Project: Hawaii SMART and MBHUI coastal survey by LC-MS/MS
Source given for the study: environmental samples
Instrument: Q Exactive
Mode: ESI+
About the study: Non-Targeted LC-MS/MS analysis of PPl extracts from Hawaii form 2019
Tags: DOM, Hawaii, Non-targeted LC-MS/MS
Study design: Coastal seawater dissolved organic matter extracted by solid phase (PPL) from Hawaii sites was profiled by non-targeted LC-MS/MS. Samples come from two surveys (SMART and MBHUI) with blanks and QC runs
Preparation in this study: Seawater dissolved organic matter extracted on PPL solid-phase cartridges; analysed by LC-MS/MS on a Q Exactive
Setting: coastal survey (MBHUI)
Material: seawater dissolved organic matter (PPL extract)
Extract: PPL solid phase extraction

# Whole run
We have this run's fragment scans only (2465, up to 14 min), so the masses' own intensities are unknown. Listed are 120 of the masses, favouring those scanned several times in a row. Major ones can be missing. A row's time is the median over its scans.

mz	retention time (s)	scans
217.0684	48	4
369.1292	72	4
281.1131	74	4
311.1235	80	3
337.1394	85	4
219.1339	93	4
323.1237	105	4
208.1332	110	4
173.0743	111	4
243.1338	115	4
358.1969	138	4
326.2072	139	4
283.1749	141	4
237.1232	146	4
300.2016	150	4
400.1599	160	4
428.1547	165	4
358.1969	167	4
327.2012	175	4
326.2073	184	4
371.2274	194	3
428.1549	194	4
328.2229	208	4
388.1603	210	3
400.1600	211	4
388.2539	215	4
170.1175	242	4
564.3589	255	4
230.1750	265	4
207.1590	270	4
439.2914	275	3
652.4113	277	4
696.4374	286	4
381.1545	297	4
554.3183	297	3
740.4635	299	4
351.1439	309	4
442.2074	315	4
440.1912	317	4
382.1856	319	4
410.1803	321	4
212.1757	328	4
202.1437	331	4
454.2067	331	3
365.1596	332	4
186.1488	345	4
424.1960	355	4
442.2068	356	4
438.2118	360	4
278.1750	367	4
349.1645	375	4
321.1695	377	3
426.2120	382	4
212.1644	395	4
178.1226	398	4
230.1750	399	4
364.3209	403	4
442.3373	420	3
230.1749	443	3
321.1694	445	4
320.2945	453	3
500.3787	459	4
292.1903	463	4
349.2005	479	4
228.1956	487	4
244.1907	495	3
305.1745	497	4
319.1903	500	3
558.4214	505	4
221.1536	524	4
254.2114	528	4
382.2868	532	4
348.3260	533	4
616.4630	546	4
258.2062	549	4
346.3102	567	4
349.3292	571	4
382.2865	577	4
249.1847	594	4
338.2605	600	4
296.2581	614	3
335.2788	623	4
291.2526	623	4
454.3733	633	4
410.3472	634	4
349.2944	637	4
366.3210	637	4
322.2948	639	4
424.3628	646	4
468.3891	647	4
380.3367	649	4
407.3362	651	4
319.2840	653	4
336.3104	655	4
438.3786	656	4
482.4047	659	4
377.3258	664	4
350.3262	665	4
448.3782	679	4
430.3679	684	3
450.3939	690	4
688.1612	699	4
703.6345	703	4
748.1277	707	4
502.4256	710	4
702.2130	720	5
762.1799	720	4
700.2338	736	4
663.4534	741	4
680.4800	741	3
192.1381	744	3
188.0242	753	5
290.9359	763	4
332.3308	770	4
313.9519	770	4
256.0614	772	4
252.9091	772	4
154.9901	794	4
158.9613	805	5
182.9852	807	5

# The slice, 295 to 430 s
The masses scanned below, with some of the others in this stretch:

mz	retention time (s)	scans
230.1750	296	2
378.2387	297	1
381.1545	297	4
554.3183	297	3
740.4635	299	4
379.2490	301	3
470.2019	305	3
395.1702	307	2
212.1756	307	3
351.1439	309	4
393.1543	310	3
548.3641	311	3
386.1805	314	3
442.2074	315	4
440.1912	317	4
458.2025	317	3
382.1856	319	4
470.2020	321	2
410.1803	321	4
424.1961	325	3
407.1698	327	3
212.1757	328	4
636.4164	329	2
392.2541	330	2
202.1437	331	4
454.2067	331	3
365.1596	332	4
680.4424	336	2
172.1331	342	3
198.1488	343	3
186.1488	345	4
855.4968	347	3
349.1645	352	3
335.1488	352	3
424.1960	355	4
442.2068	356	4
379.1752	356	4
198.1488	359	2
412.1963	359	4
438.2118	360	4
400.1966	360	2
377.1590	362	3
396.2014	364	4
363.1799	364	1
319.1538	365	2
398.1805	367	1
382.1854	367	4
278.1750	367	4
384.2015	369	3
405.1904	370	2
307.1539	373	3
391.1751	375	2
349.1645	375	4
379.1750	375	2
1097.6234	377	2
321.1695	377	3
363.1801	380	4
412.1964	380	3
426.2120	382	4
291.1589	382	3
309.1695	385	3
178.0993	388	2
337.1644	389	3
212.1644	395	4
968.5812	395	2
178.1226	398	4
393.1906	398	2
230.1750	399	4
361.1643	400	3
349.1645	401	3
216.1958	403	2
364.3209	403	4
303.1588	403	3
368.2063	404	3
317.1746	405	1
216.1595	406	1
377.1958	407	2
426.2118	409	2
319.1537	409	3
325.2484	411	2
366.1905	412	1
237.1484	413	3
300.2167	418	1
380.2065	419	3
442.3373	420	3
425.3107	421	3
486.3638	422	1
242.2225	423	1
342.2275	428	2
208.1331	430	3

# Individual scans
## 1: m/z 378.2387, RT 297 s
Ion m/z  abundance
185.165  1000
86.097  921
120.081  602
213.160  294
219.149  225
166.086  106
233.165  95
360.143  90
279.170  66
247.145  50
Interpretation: [M+H]+ of C20H31N3O4; a weak lead is Ile-Val-Phe, CCC(C)C(N)C(=O)NC(C(=O)NC(Cc1ccccc1)C(=O)O)C(C)C or something close to it. Class: Polypeptides.
Peak formulas, by exact mass:
- 86.097 C5H12N+
- 120.081 C8H10N+
- 166.086 C9H12NO2+
- 185.165 C10H21N2O+
- 213.160 C11H21N2O2+
- 219.149 C13H19N2O+
- 233.165 C14H21N2O+
- 247.145 C14H19N2O2+
- 279.170 C15H23N2O3+ loss of C5H9NO
Candidates for C20H31N3O4 [M+H]+, with the chance of each:
- Ile-Val-Phe, CCC(C)C(N)C(=O)NC(C(=O)NC(Cc1ccccc1)C(=O)O)C(C)C 13%
- Leu-Val-Phe, CC(C)CC(N)C(=O)NC(C(=O)NC(Cc1ccccc1)C(=O)O)C(C)C 10%
- Val-Leu-Phe, CC(C)CC(NC(=O)C(N)C(C)C)C(=O)NC(Cc1ccccc1)C(=O)O 7%
- Val-Ile-Phe, CCC(C)C(NC(=O)C(N)C(C)C)C(=O)NC(Cc1ccccc1)C(=O)O 6%
- none of these 64%

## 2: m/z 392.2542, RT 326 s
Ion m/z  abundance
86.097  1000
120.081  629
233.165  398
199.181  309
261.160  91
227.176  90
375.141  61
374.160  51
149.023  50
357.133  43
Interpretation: [M+H]+ of C21H33N3O4; a weak lead is Leu-Leu-Phe, CC(C)CC(N)C(=O)NC(CC(C)C)C(=O)NC(Cc1ccccc1)C(=O)O or something close to it. Class: Polypeptides.
Peak formulas, by exact mass:
- 86.097 C5H12N+
- 120.081 C8H10N+
- 149.023 C8H5O3+
- 199.181 C11H23N2O+
- 227.176 C12H23N2O2+
- 233.165 C14H21N2O+
- 261.160 C15H21N2O2+
Candidates for C21H33N3O4 [M+H]+, with the chance of each:
- Leu-Leu-Phe, CC(C)CC(N)C(=O)NC(CC(C)C)C(=O)NC(Cc1ccccc1)C(=O)O 21%
- Ile-Leu-Phe, CCC(C)C(N)C(=O)NC(CC(C)C)C(=O)NC(Cc1ccccc1)C(=O)O 5%
- Leu-Ile-Phe, CCC(C)C(NC(=O)C(N)CC(C)C)C(=O)NC(Cc1ccccc1)C(=O)O 5%
- Ile-Ile-Phe, CCC(C)C(N)C(=O)NC(C(=O)NC(Cc1ccccc1)C(=O)O)C(C)CC 4%
- none of these 65%

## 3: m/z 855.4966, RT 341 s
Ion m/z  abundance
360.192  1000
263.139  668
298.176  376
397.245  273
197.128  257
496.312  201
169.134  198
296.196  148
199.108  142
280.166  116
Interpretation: [M+H]+ of C43H66N8O10; a weak lead is CC(C)C(NC(=O)C(NC(=O)C1CCCN1C(=O)C(N)C(C)O)C(C)C)C(=O)NC(C(=O)N1CCCC1C(=O)N1CCCC1C(=O)NC(Cc1ccccc1)C(=O)O)C(C)C or something close to it. Class: Polypeptides.
Peak formulas, by exact mass:
- 169.134 C9H17N2O+
- 197.128 C10H17N2O2+
- 199.108 C9H15N2O3+
- 263.139 C14H19N2O3+
- 280.166 C14H22N3O3+
- 296.196 C13H24N6O2+•
- 298.176 C14H24N3O4+
- 496.312 C23H46NO10+

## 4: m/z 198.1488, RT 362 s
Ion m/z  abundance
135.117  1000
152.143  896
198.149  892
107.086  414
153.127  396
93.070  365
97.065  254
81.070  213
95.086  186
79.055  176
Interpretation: The ion is C11H20NO2+.
Peak formulas, by exact mass:
- 79.055 C6H7+
- 81.070 C6H9+
- 93.070 C7H9+
- 95.086 C7H11+
- 97.065 C6H9O+
- 107.086 C8H11+ loss of C3H9NO2
- 135.117 C10H15+ loss of CH5NO2
- 152.143 C10H18N+ loss of CH2O2
- 153.127 C10H17O+ loss of CH3NO
- 198.149 C11H20NO2+ (precursor)

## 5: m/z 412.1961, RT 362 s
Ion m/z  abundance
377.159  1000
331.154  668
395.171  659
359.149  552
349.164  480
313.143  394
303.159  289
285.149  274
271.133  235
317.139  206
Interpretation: Ion C20H30NO8+, likely [M+NH4]+ of C20H26O8; structure open.
Peak formulas, by exact mass:
- 271.133 C17H19O3+
- 285.149 C18H21O3+
- 303.159 C18H23O4+
- 313.143 C19H21O4+
- 317.139 C18H21O5+
- 331.154 C19H23O5+
- 349.164 C19H25O6+ loss of CH5NO2
- 359.149 C20H23O6+ loss of 2 H2O + NH3
- 377.159 C20H25O7+ loss of H2O + NH3
- 395.171 C20H27O8+ loss of NH3

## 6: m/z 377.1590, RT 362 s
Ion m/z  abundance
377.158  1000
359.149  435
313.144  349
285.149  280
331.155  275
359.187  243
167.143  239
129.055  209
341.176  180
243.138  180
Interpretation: The ion is C20H25O7+.
Peak formulas, by exact mass:
- 129.055 C6H9O3+
- 167.143 C11H19O+
- 243.138 C16H19O2+
- 285.149 C18H21O3+ loss of C2H4O4
- 313.144 C19H21O4+ loss of CH2O2 + H2O
- 331.155 C19H23O5+ loss of CH2O2
- 359.149 C20H23O6+ loss of H2O
- 377.158 C20H25O7+ (precursor)

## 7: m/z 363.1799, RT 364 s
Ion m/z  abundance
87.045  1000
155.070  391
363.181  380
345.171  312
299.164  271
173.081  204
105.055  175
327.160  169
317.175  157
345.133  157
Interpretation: The ion is C20H27O6+.
Peak formulas, by exact mass:
- 87.045 C4H7O2+
- 105.055 C4H9O3+
- 155.070 C8H11O3+
- 173.081 C8H13O4+
- 299.164 C19H23O3+ loss of CH2O2 + H2O
- 317.175 C19H25O4+ loss of CH2O2
- 327.160 C20H23O4+ loss of 2 H2O
- 345.171 C20H25O5+ loss of H2O
- 363.181 C20H27O6+ (precursor)

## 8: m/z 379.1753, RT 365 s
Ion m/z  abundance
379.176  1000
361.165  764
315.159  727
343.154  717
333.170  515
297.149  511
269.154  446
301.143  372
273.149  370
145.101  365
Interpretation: Ion C20H27O7+, likely [M+H]+ of C20H26O7; structure open.
Peak formulas, by exact mass:
- 145.101 C11H13+
- 269.154 C18H21O2+
- 273.149 C17H21O3+
- 297.149 C19H21O3+
- 315.159 C19H23O4+ loss of CH2O2 + H2O
- 333.170 C19H25O5+ loss of CH2O2
- 343.154 C20H23O5+ loss of 2 H2O
- 361.165 C20H25O6+ loss of H2O
- 379.176 C20H27O7+ (precursor)

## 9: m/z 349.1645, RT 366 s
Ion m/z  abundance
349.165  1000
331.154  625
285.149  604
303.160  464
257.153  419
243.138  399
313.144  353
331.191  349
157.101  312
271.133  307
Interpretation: The ion is C19H25O6+.
Peak formulas, by exact mass:
- 157.101 C12H13+
- 271.133 C17H19O3+ loss of C2H6O3
- 285.149 C18H21O3+ loss of CH2O2 + H2O
- 303.160 C18H23O4+ loss of CH2O2
- 313.144 C19H21O4+ loss of 2 H2O
- 331.154 C19H23O5+ loss of H2O
- 349.165 C19H25O6+ (precursor)

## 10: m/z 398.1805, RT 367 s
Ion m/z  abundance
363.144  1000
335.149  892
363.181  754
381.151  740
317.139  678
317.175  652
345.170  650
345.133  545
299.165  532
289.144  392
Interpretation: Ion C19H28NO8+, likely [M+NH4]+ of C19H24O8; structure open.
Peak formulas, by exact mass:
- 289.144 C17H21O4+
- 317.139 C18H21O5+
- 335.149 C18H23O6+ loss of CH5NO2
- 345.133 C19H21O6+ loss of 2 H2O + NH3
- 363.144 C19H23O7+ loss of H2O + NH3

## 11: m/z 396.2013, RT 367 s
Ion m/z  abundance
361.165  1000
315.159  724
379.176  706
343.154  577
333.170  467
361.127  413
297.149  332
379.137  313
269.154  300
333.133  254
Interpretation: Ion C20H30NO7+, likely [M+NH4]+ of C20H26O7; structure open.
Peak formulas, by exact mass:
- 269.154 C18H21O2+
- 297.149 C19H21O3+
- 315.159 C19H23O4+
- 333.170 C19H25O5+ loss of CH5NO2
- 343.154 C20H23O5+ loss of 2 H2O + NH3
- 361.165 C20H25O6+ loss of H2O + NH3
- 379.176 C20H27O7+ loss of NH3

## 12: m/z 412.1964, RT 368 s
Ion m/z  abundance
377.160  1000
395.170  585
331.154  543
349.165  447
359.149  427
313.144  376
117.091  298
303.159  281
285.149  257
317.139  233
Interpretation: Ion C20H30NO8+, likely [M+NH4]+ of C20H26O8; structure open.
Peak formulas, by exact mass:
- 117.091 C6H13O2+
- 285.149 C18H21O3+
- 303.159 C18H23O4+
- 313.144 C19H21O4+
- 317.139 C18H21O5+
- 331.154 C19H23O5+
- 349.165 C19H25O6+ loss of CH5NO2
- 359.149 C20H23O6+ loss of 2 H2O + NH3
- 377.160 C20H25O7+ loss of H2O + NH3
- 395.170 C20H27O8+ loss of NH3

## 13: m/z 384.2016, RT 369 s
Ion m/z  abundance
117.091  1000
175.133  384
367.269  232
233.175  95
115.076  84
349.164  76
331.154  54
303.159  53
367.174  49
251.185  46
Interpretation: Ion C19H30NO7+, likely [M+NH4]+ of C19H26O7; structure open.
Peak formulas, by exact mass:
- 115.076 C6H11O2+
- 117.091 C6H13O2+
- 175.133 C9H19O3+
- 233.175 C12H25O4+

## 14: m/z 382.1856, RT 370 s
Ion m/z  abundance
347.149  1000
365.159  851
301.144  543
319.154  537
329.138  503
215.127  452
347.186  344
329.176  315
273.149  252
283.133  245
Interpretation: Ion C19H28NO7+, likely [M+NH4]+ of C19H24O7; structure open.
Peak formulas, by exact mass:
- 273.149 C17H21O3+
- 283.133 C18H19O3+
- 301.144 C18H21O4+
- 319.154 C18H23O5+ loss of CH5NO2
- 329.138 C19H21O5+ loss of 2 H2O + NH3
- 347.149 C19H23O6+ loss of H2O + NH3
- 365.159 C19H25O7+ loss of NH3

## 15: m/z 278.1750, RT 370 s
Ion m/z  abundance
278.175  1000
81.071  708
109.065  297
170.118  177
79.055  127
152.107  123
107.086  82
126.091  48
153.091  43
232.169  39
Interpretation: The ion is C16H24NO3+.
Peak formulas, by exact mass:
- 79.055 C6H7+
- 81.071 C6H9+
- 107.086 C8H11+
- 109.065 C7H9O+
- 126.091 C7H12NO+
- 152.107 C9H14NO+
- 153.091 C9H13O2+
- 170.118 C9H16NO2+
- 278.175 C16H24NO3+ (precursor)

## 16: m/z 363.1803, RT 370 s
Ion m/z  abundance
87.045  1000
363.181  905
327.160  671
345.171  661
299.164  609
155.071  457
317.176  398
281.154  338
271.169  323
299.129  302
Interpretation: The ion is C20H27O6+.
Peak formulas, by exact mass:
- 87.045 C4H7O2+
- 155.071 C8H11O3+
- 271.169 C18H23O2+ loss of C2H4O4
- 281.154 C19H21O2+
- 299.129 C18H19O4+
- 299.164 C19H23O3+ loss of CH2O2 + H2O
- 317.176 C19H25O4+ loss of CH2O2
- 327.160 C20H23O4+ loss of 2 H2O
- 345.171 C20H25O5+ loss of H2O
- 363.181 C20H27O6+ (precursor)

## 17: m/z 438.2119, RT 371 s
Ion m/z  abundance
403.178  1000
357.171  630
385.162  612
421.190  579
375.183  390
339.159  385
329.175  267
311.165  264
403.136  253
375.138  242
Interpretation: Ion C22H32NO8+, likely [M+NH4]+ of C22H28O8; structure open.
Peak formulas, by exact mass:
- 311.165 C20H23O3+
- 329.175 C20H25O4+
- 339.159 C21H23O4+
- 357.171 C21H25O5+
- 403.178 C22H27O7+ loss of H2O + NH3

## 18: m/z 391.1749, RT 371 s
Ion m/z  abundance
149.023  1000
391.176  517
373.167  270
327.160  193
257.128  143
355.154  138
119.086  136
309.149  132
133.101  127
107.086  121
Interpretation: The ion is C21H27O7+.
Peak formulas, by exact mass:
- 107.086 C8H11+
- 119.086 C9H11+
- 133.101 C10H13+
- 149.023 C8H5O3+
- 309.149 C20H21O3+
- 327.160 C20H23O4+ loss of CH2O2 + H2O
- 355.154 C21H23O5+ loss of 2 H2O
- 391.176 C21H27O7+ (precursor)

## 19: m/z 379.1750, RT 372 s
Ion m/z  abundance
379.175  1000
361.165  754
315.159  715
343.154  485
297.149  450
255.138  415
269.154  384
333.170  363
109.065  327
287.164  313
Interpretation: The ion is C20H27O7+.
Peak formulas, by exact mass:
- 109.065 C7H9O+
- 255.138 C17H19O2+
- 269.154 C18H21O2+
- 287.164 C18H23O3+ loss of C2H4O4
- 297.149 C19H21O3+
- 315.159 C19H23O4+ loss of CH2O2 + H2O
- 333.170 C19H25O5+ loss of CH2O2
- 343.154 C20H23O5+ loss of 2 H2O
- 361.165 C20H25O6+ loss of H2O
- 379.175 C20H27O7+ (precursor)

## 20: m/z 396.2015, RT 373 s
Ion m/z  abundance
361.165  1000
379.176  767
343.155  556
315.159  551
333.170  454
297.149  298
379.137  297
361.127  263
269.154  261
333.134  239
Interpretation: Ion C20H30NO7+, likely [M+NH4]+ of C20H26O7; structure open.
Peak formulas, by exact mass:
- 269.154 C18H21O2+
- 297.149 C19H21O3+
- 315.159 C19H23O4+
- 333.134 C18H21O6+
- 333.170 C19H25O5+ loss of CH5NO2
- 343.155 C20H23O5+ loss of 2 H2O + NH3
- 361.165 C20H25O6+ loss of H2O + NH3
- 379.176 C20H27O7+ loss of NH3

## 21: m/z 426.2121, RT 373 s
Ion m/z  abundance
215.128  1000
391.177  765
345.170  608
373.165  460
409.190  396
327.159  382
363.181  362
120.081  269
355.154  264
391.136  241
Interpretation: The ion is C21H32NO8+.
Peak formulas, by exact mass:
- 215.128 C11H19O4+
- 327.159 C20H23O4+
- 345.170 C20H25O5+
- 355.154 C21H23O5+
- 363.181 C20H27O6+ loss of CH5NO2
- 373.165 C21H25O6+ loss of 2 H2O + NH3
- 391.177 C21H27O7+ loss of H2O + NH3

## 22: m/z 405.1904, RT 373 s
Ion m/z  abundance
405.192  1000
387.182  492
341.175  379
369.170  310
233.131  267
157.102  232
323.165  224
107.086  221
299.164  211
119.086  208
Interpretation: Ion C22H29O7+, likely [M+H]+ of C22H28O7; structure open.
Peak formulas, by exact mass:
- 107.086 C8H11+
- 119.086 C9H11+
- 157.102 C12H13+
- 299.164 C19H23O3+
- 323.165 C21H23O3+
- 341.175 C21H25O4+ loss of CH2O2 + H2O
- 369.170 C22H25O5+ loss of 2 H2O
- 387.182 C22H27O6+ loss of H2O
- 405.192 C22H29O7+ (precursor)

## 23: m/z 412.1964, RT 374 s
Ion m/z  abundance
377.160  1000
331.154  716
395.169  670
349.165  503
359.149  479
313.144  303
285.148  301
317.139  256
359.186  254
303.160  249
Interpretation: Ion C20H30NO8+, likely [M+NH4]+ of C20H26O8; structure open.
Peak formulas, by exact mass:
- 285.148 C18H21O3+
- 303.160 C18H23O4+
- 313.144 C19H21O4+
- 317.139 C18H21O5+
- 331.154 C19H23O5+
- 349.165 C19H25O6+ loss of CH5NO2
- 377.160 C20H25O7+ loss of H2O + NH3

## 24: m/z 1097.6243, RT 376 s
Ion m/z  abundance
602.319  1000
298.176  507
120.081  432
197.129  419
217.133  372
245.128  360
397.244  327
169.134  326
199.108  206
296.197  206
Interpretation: Fragments with one fitting formula: 169.134 C9H17N2O+, 120.081 C8H10N+.

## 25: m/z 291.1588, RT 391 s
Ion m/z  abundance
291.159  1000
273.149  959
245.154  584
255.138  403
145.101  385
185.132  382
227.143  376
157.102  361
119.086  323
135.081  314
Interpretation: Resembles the [M+H-H2O]+ spectrum of artemisinin (CC1CCC2C(C)C(=O)OC3OC4(C)CCC1C32OO4, m/z 265.1434); the precursor differs by +C2H2. Ion formula C17H23O4+. The link is tentative.
Peak formulas, by exact mass:
- 119.086 C9H11+
- 135.081 C9H11O+
- 145.101 C11H13+
- 157.102 C12H13+
- 185.132 C14H17+
- 227.143 C16H19O+ loss of CH2O2 + H2O
- 245.154 C16H21O2+ loss of CH2O2
- 255.138 C17H19O2+ loss of 2 H2O
- 273.149 C17H21O3+ loss of H2O
- 291.159 C17H23O4+ (precursor)

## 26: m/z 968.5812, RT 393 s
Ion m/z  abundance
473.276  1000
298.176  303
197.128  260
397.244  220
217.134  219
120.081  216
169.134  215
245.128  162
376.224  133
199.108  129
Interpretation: [M+H]+ of C49H77N9O11; a weak lead is CC(C)CC(NC(=O)C(Cc1ccccc1)NC(=O)C1CCCN1C(=O)C1CCCN1C(=O)C(NC(=O)C(NC(=O)C(NC(=O)C1CCCN1C(=O)C(N)C(C)O)C(C)C)C(C)C)C(C)C)C(=O)O or something close to it. Class: Polypeptides.
Peak formulas, by exact mass:
- 120.081 C8H10N+
- 169.134 C9H17N2O+
- 197.128 C10H17N2O2+
- 199.108 C9H15N2O3+
- 217.134 C13H17N2O+
- 245.128 C14H17N2O2+
- 298.176 C14H24N3O4+
- 376.224 C20H30N3O4+
Candidates for C49H77N9O11 [M+H]+, with the chance of each:
- CC(C)CC(NC(=O)C(Cc1ccccc1)NC(=O)C1CCCN1C(=O)C1CCCN1C(=O)C(NC(=O)C(NC(=O)C(NC(=O)C1CCCN1C(=O)C(N)C(C)O)C(C)C)C(C)C)C(C)C)C(=O)O 29%
- none of these 71%

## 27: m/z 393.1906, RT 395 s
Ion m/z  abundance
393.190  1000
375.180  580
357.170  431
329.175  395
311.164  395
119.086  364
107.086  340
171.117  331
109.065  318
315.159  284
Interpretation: Ion C21H29O7+, likely [M+H]+ of C21H28O7; structure open. Class: Prenol lipids.
Peak formulas, by exact mass:
- 107.086 C8H11+
- 109.065 C7H9O+
- 119.086 C9H11+
- 171.117 C13H15+
- 315.159 C19H23O4+ loss of C2H6O3
- 329.175 C20H25O4+ loss of CH2O2 + H2O
- 357.170 C21H25O5+ loss of 2 H2O
- 375.180 C21H27O6+ loss of H2O
- 393.190 C21H29O7+ (precursor)

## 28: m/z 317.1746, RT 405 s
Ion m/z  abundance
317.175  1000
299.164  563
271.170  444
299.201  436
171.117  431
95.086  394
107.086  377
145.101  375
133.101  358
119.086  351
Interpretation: The ion is C19H25O4+.
Peak formulas, by exact mass:
- 95.086 C7H11+
- 107.086 C8H11+
- 119.086 C9H11+
- 133.101 C10H13+
- 145.101 C11H13+
- 171.117 C13H15+
- 271.170 C18H23O2+ loss of CH2O2
- 299.164 C19H23O3+ loss of H2O
- 317.175 C19H25O4+ (precursor)

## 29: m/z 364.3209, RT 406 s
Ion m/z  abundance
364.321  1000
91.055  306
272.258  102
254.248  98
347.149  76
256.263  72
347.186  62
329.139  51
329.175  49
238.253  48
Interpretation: Ion C23H42NO2+, likely [M]+ of C23H42NO2; structure open. Class: Benzene and substituted derivatives.
Peak formulas, by exact mass:
- 91.055 C7H7+
- 238.253 C16H32N+
- 254.248 C16H32NO+
- 256.263 C16H34NO+
- 272.258 C16H34NO2+ loss of C7H8
- 364.321 C23H42NO2+ (precursor)

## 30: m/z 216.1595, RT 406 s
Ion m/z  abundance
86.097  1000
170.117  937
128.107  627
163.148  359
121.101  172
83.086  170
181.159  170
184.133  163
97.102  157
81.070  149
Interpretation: [M+H]+ of C11H21NO3, probably Ethyl 3-(N-butylacetamido)propionate, CCCCN(CCC(=O)OCC)C(C)=O. Class: Carboxylic acids and derivatives.
Peak formulas, by exact mass:
- 81.070 C6H9+
- 83.086 C6H11+
- 86.097 C5H12N+
- 97.102 C7H13+
- 121.101 C9H13+
- 128.107 C7H14NO+ (*CN(CCCC)C(C)=O)
- 170.117 C9H16NO2+ loss of C2H6O
- 184.133 C10H18NO2+ loss of CH4O
Candidates for C11H21NO3 [M+H]+, with the chance of each:
- Ethyl 3-(N-butylacetamido)propionate, CCCCN(CCC(=O)OCC)C(C)=O 88%
- none of these 12%

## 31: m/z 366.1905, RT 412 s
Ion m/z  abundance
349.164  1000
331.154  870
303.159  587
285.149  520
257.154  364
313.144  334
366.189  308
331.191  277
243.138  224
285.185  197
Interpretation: Ion C19H28NO6+, likely [M+NH4]+ of C19H24O6; structure open.
Peak formulas, by exact mass:
- 243.138 C16H19O2+
- 257.154 C17H21O2+
- 285.149 C18H21O3+
- 303.159 C18H23O4+ loss of CH5NO2
- 313.144 C19H21O4+ loss of 2 H2O + NH3
- 331.154 C19H23O5+ loss of H2O + NH3
- 349.164 C19H25O6+ loss of NH3
- 366.189 C19H28NO6+ (precursor)

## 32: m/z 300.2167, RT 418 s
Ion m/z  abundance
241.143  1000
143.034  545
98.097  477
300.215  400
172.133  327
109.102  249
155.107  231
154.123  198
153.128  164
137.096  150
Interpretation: The ion is C16H30NO4+.
Peak formulas, by exact mass:
- 98.097 C6H12N+
- 109.102 C8H13+
- 137.096 C9H13O+
- 143.034 C6H7O4+
- 153.128 C10H17O+
- 154.123 C9H16NO+
- 155.107 C9H15O2+
- 172.133 C9H18NO2+
- 241.143 C13H21O4+ loss of C3H9N
- 300.215 C16H30NO4+ (precursor)

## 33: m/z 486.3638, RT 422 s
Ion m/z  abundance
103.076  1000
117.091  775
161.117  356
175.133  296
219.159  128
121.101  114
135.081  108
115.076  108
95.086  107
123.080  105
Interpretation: Ion C23H52NO9+, likely [M+NH4]+ of C23H48O9; structure open.
Peak formulas, by exact mass:
- 95.086 C7H11+
- 103.076 C5H11O2+
- 115.076 C6H11O2+
- 117.091 C6H13O2+
- 121.101 C9H13+
- 123.080 C8H11O+
- 135.081 C9H11O+
- 161.117 C8H17O3+
- 175.133 C9H19O3+
- 219.159 C11H23O4+
Candidates for C23H48O9 [M+NH4]+, with the chance of each:
- CC(O)COC(C)COC(C)COC(C)COC(C)COC(C)COC(C)COCCO (in silico) 6%
- CC(CO)OCC(C)OCC(C)OCC(C)OCC(C)OCC(C)OCC(C)OCCO (in silico) 5%
- none of these 89%

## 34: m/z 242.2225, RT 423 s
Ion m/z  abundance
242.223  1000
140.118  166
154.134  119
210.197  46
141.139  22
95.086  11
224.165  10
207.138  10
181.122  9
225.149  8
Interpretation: Ion C13H28N3O+, likely [M+H]+ of C13H27N3O; structure open.
Peak formulas, by exact mass:
- 95.086 C7H11+
- 140.118 C7H14N3+
- 141.139 C8H17N2+
- 154.134 C8H16N3+ loss of C5H12O
- 210.197 C12H24N3+ loss of CH4O
- 242.223 C13H28N3O+ (precursor)

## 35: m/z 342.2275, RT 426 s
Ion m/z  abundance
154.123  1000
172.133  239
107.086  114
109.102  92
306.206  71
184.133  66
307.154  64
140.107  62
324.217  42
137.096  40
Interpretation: The ion is C18H32NO5+.
Peak formulas, by exact mass:
- 107.086 C8H11+
- 109.102 C8H13+
- 140.107 C8H14NO+
- 154.123 C9H16NO+
- 172.133 C9H18NO2+
- 184.133 C10H18NO2+
- 306.206 C18H28NO3+ loss of 2 H2O
- 324.217 C18H30NO4+ loss of H2O

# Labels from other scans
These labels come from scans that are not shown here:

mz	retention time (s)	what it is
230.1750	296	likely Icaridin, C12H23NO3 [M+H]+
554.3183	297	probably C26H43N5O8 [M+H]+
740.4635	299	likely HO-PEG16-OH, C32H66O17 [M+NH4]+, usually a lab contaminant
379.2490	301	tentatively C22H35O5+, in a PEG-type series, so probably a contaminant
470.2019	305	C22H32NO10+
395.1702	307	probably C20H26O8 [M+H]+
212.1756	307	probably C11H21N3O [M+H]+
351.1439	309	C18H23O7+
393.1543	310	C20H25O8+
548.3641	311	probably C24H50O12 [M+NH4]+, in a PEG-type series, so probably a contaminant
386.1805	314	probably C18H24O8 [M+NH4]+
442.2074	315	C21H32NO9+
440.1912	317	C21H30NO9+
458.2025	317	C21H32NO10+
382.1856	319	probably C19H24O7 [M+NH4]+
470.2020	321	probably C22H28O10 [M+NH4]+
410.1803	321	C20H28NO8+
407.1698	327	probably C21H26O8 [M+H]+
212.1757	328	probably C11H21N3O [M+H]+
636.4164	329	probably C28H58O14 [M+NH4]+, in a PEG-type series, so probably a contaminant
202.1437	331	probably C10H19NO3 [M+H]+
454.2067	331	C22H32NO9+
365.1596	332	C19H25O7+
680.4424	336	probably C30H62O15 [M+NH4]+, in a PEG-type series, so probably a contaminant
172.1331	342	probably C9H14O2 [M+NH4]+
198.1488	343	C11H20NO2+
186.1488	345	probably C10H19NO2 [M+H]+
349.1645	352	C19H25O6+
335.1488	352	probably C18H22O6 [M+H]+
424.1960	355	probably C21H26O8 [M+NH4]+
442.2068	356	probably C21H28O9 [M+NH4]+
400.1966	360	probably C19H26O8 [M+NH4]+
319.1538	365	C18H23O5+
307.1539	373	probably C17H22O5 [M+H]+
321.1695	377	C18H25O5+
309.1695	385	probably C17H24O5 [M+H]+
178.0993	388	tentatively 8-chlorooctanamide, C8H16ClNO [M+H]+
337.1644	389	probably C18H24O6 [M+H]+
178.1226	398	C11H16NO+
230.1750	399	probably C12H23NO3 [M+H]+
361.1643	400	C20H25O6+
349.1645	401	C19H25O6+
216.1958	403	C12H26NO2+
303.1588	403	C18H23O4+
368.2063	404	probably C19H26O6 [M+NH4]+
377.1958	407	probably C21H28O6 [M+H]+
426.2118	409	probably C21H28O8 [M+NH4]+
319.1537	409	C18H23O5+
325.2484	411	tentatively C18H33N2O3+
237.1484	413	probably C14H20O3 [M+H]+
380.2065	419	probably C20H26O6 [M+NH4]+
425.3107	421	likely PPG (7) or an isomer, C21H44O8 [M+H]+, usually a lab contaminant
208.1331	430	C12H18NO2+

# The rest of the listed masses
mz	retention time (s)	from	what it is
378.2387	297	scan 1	tentatively Ile-Val-Phe or an isomer, C20H31N3O4 [M+H]+
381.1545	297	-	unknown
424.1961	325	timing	probably [M+NH4]+ of the molecule that gives 407.1698 (C21H26O8)
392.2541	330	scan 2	tentatively Leu-Leu-Phe or an isomer, C21H33N3O4 [M+H]+
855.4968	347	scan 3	tentatively CC(C)C(NC(=O)C(NC(=O)C1CCCN1C(=O)C(N)C(C)O)C(C)C)C(=O)NC(C(=O)N1CCCC1C(=O)N1CCCC1C(=O)NC(Cc1ccccc1)C(=O)O)C(C)C or an isomer, C43H66N8O10 [M+H]+
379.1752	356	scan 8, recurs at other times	probably C20H26O7 [M+H]+ (perhaps background, or a peak's tail)
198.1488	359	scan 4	C11H20NO2+
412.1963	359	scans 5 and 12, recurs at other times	probably C20H26O8 [M+NH4]+ (perhaps background, or a peak's tail)
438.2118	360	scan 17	probably C22H28O8 [M+NH4]+
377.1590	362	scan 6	C20H25O7+
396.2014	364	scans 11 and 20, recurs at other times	probably C20H26O7 [M+NH4]+ (perhaps background, or a peak's tail)
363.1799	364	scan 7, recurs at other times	C20H27O6+ (perhaps background, or a peak's tail)
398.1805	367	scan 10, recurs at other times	probably C19H24O8 [M+NH4]+ (perhaps background, or a peak's tail)
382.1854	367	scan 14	probably C19H24O7 [M+NH4]+
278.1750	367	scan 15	C16H24NO3+
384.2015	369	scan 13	probably C19H26O7 [M+NH4]+
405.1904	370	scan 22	probably C22H28O7 [M+H]+
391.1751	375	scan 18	C21H27O7+
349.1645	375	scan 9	C19H25O6+
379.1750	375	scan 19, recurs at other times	C20H27O7+ (perhaps background, or a peak's tail)
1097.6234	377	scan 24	unknown
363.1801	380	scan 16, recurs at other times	C20H27O6+ (perhaps background, or a peak's tail)
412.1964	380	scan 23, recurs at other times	probably C20H26O8 [M+NH4]+ (perhaps background, or a peak's tail)
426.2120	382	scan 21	C21H32NO8+
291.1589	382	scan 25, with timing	probably [M+H-H2O]+ of the molecule that gives 309.1695 (C17H24O5)
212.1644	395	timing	probably [M+H-H2O]+ of the molecule that gives 230.1750 (C12H23NO3)
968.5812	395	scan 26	tentatively CC(C)CC(NC(=O)C(Cc1ccccc1)NC(=O)C1CCCN1C(=O)C1CCCN1C(=O)C(NC(=O)C(NC(=O)C(NC(=O)C1CCCN1C(=O)C(N)C(C)O)C(C)C)C(C)C)C(C)C)C(=O)O or an isomer, C49H77N9O11 [M+H]+
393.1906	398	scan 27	probably C21H28O7 [M+H]+
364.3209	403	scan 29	probably C23H42NO2 [M]+
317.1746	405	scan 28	C19H25O4+
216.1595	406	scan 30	likely Ethyl 3-(N-butylacetamido)propionate, C11H21NO3 [M+H]+
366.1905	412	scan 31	probably C19H24O6 [M+NH4]+
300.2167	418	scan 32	C16H30NO4+
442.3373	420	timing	probably [M+NH4]+ of the molecule that gives 425.3107 (likely PPG (7) or an isomer), usually a lab contaminant
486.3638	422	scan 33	probably C23H48O9 [M+NH4]+
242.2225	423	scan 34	probably C13H27N3O [M+H]+
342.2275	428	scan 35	C18H32NO5+

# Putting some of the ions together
- At 327 s, 2 masses probably come from one molecule, C21H26O8: 407.1698 [M+H]+ and 424.1961 [M+NH4]+.
- At 385 s, 2 masses probably come from one molecule, C17H24O5: 309.1695 [M+H]+ and 291.1589 [M+H-H2O]+.
- At 399 s, 2 masses probably come from one molecule, C12H23NO3: 230.1750 [M+H]+ and 212.1644 [M+H-H2O]+.
- At 421 s, 2 masses probably come from one molecule, likely PPG (7) or an isomer (C21H44O8), usually a lab contaminant: 425.3107 [M+H]+ and 442.3373 [M+NH4]+.